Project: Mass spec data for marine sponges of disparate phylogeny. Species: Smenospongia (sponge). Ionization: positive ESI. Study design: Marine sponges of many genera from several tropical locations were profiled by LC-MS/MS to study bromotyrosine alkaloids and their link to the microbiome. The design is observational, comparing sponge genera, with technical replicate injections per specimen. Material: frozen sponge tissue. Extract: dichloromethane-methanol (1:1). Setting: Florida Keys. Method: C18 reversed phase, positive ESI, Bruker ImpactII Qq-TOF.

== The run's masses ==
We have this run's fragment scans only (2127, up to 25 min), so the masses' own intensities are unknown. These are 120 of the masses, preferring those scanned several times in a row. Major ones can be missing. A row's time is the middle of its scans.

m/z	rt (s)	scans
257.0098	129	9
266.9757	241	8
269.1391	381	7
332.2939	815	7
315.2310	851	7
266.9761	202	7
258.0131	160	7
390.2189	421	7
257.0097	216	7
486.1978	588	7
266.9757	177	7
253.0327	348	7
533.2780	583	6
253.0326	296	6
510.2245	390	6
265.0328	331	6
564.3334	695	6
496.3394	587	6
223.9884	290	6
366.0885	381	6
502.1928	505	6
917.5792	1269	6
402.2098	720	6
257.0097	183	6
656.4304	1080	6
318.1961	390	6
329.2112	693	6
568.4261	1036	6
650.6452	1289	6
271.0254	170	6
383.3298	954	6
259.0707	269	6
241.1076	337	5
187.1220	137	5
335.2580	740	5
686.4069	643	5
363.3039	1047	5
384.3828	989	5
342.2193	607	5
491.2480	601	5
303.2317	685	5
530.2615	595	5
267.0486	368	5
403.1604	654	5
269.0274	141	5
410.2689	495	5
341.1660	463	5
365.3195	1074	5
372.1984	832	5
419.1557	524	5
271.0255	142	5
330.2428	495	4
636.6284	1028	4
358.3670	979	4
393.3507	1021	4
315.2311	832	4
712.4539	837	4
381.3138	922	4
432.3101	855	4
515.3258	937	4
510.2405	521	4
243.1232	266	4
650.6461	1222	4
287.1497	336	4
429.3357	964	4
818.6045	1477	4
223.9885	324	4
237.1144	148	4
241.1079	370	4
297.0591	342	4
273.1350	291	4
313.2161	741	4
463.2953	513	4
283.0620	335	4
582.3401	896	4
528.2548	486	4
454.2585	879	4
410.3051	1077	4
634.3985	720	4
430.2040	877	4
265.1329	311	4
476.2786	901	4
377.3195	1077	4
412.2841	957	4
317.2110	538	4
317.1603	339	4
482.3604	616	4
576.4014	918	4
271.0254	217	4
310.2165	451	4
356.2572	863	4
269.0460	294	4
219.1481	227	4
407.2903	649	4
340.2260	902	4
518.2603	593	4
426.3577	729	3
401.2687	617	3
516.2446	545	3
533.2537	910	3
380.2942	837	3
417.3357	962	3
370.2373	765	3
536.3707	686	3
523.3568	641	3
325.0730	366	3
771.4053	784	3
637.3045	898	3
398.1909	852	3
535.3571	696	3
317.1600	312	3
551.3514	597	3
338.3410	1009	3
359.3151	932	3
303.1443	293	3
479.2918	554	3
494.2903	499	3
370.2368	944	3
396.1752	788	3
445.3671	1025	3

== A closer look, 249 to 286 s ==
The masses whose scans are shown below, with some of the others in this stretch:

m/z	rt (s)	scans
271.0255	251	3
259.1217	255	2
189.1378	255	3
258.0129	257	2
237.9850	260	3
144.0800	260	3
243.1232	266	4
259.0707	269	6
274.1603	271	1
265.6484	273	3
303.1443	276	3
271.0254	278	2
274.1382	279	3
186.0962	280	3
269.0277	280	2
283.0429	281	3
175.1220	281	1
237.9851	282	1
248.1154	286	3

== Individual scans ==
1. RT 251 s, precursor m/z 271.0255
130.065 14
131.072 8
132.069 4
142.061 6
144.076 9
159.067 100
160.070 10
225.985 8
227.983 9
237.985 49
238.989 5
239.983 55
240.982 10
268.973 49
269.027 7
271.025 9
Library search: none. No confident formula. Losses from the precursor: CH5N to 239.983.

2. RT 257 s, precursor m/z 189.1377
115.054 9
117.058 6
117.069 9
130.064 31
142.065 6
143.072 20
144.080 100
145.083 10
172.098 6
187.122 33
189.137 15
Likely formula C12H16N2 ([M+H]+, ion C12H17N2+). Likely class: Indoles and derivatives.
Peaks: 189.137 C12H17N2+ (precursor); 144.080 C10H10N+; 143.072 C10H9N+•; 130.064 C9H8N+; 117.069 C9H9+; 115.054 C9H7+

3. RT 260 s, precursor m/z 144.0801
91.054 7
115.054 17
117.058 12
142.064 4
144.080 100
Composition C10H10N+; not identified further.
Peaks: 144.080 C10H10N+ (precursor); 117.058 C8H7N+•; 115.054 C9H7+; 91.054 C7H7+

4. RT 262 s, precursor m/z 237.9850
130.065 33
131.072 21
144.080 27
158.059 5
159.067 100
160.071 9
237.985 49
Likely formula C10H8BrNO ([M+H]+, ion C10H9BrNO+). Likely class: Quinolines and derivatives.
Peaks: 237.985 C10H9BrNO+ (precursor); 159.067 C10H9NO+•; 158.059 C10H8NO+; 131.072 C9H9N+•; 130.065 C9H8N+
Chance of each structure for C10H8BrNO [M+H]+: 0.27 Tilbroquinol, Cc1cc(Br)c(O)c2ncccc12; 0.12 2-(bromomethyl)-1H-quinolin-4-one, O=c1cc(CBr)[nH]c2ccccc12; 0.61 none of these

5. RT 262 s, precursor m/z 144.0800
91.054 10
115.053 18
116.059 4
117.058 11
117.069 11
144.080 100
Composition C10H10N+; not identified further.
Peaks: 144.080 C10H10N+ (precursor); 117.069 C9H9+; 117.058 C8H7N+•; 115.053 C9H7+; 91.054 C7H7+

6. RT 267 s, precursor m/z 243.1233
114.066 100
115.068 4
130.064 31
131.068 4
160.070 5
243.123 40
Tentative composition C13H15N4O+.
Peaks: 243.123 C13H15N4O+ (precursor); 130.064 C9H8N+; 114.066 C4H8N3O+

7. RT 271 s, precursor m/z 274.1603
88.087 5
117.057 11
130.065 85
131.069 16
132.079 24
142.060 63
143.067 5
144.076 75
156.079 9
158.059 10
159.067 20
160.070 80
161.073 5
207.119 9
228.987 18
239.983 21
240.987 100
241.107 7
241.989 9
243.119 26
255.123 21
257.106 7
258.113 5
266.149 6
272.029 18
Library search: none. No confident formula. Losses from the precursor: CH5N to 243.119. Low-mass fragments fit 130.065 C9H8N+, 88.087 C3H10N3+.

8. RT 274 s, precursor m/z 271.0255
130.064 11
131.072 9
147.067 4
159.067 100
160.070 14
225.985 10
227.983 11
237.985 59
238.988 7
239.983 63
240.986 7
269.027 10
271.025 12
Likely formula C11H13BrN2O ([M+H]+, ion C11H14BrN2O+). The selected precursor is its M+2 isotope peak.

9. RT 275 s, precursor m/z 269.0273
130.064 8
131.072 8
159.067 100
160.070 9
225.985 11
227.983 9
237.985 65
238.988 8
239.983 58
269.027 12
Likely formula C11H13BrN2O ([M+H]+, ion C11H14BrN2O+).
Peaks: 269.027 C11H14BrN2O+ (precursor); 237.985 C10H9BrNO+; 225.985 C9H9BrNO+; 159.067 C10H9NO+•; 130.064 C9H8N+

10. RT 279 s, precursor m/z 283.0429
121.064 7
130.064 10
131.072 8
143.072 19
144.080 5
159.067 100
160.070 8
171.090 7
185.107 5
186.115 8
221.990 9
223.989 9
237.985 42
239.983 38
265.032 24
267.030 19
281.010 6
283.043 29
Likely formula C12H15BrN2O ([M+H]+, ion C12H16BrN2O+).
Peaks: 283.043 C12H16BrN2O+ (precursor); 265.032 C12H14BrN2+; 237.985 C10H9BrNO+; 221.990 C10H9BrN+; 185.107 C12H13N2+; 171.090 C11H11N2+; 159.067 C10H9NO+•; 144.080 C10H10N+; 143.072 C10H9N+•; 130.064 C9H8N+; 121.064 C8H9O+

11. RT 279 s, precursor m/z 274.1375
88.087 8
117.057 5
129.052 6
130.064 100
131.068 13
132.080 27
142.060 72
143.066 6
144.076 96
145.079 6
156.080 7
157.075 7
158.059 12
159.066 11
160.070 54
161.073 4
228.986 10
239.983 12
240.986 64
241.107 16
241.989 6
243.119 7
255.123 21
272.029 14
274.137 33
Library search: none. Ranked ion formulas (unconfirmed): C11H20N3O5+, score 0.53. Top candidate: [M+H]+ of C11H19N3O5. Under C11H20N3O5+: peaks explained: 160.070 C5H10N3O3+, 159.066 C7H11O4+, 158.059 C10H8NO+, 157.075 C10H9N2+, 144.076 C5H10N3O2+, 142.060 C5H8N3O2+, 132.080 C9H10N+, 130.064 C9H8N+, 88.087 C3H10N3+.

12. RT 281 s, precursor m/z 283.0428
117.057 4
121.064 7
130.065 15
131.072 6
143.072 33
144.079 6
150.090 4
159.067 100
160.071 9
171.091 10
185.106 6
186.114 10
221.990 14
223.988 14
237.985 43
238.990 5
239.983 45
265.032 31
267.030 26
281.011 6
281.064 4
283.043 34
Likely formula C12H15BrN2O ([M+H]+, ion C12H16BrN2O+). Likely class: Indoles and derivatives.
Peaks: 283.043 C12H16BrN2O+ (precursor); 265.032 C12H14BrN2+; 237.985 C10H9BrNO+; 221.990 C10H9BrN+; 185.106 C12H13N2+; 171.091 C11H11N2+; 159.067 C10H9NO+•; 150.090 C9H12NO+; 143.072 C10H9N+•; 130.065 C9H8N+; 121.064 C8H9O+

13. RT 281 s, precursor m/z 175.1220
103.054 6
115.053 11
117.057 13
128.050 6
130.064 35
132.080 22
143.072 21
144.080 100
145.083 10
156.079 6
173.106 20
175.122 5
Likely formula C11H14N2 ([M+H]+, ion C11H15N2+).
Peaks: 175.122 C11H15N2+ (precursor); 144.080 C10H10N+; 143.072 C10H9N+•; 132.080 C9H10N+; 130.064 C9H8N+; 117.057 C8H7N+•; 115.053 C9H7+; 103.054 C8H7+

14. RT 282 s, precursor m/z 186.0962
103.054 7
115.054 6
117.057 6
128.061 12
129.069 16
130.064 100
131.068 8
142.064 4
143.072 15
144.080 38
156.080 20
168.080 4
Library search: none. No confident formula.

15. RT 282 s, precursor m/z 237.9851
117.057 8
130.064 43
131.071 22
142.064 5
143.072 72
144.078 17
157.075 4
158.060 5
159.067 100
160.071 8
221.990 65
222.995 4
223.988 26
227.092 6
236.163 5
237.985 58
Composition C10H9BrNO+; not identified further.
Peaks: 237.985 C10H9BrNO+ (precursor); 159.067 C10H9NO+•; 158.060 C10H8NO+; 143.072 C10H9N+•; 142.064 C10H8N+; 130.064 C9H8N+

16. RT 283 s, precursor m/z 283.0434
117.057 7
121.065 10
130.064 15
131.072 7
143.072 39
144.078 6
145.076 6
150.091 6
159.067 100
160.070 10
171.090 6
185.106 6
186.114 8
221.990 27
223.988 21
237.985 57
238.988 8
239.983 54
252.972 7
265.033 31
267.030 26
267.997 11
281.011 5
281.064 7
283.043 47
Likely formula C12H15BrN2O ([M+H]+, ion C12H16BrN2O+). Likely class: Indoles and derivatives.
Peaks: 283.043 C12H16BrN2O+ (precursor); 265.033 C12H14BrN2+; 237.985 C10H9BrNO+; 221.990 C10H9BrN+; 185.106 C12H13N2+; 171.090 C11H11N2+; 159.067 C10H9NO+•; 150.091 C9H12NO+; 143.072 C10H9N+•; 130.064 C9H8N+; 121.065 C8H9O+

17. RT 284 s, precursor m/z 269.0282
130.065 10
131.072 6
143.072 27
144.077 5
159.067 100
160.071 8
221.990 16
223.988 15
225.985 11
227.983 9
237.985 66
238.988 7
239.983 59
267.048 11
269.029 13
Likely formula C11H13BrN2O ([M+H]+, ion C11H14BrN2O+). Likely class: Indoles and derivatives.
Peaks: 269.029 C11H14BrN2O+ (precursor); 237.985 C10H9BrNO+; 225.985 C9H9BrNO+; 221.990 C10H9BrN+; 159.067 C10H9NO+•; 143.072 C10H9N+•; 130.065 C9H8N+

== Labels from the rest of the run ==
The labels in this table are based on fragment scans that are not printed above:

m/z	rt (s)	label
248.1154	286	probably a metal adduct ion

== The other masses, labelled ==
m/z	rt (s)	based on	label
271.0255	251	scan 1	unlabelled
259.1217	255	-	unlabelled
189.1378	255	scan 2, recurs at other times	probably C12H16N2 [M+H]+ (perhaps background, or a peak's tail)
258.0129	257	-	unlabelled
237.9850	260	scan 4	probably C10H8BrNO [M+H]+
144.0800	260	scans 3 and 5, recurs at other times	C10H10N+ (perhaps background, or a peak's tail)
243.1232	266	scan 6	tentatively C13H15N4O+
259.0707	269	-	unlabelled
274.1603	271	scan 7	unlabelled
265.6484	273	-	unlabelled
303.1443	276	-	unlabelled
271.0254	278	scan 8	perhaps an isotope peak of C11H14BrN2O+
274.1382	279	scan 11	unlabelled
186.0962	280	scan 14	unlabelled
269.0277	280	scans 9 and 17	probably C11H13BrN2O [M+H]+
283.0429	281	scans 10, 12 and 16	probably C12H15BrN2O [M+H]+
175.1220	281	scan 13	probably C11H14N2 [M+H]+
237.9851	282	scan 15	C10H9BrNO+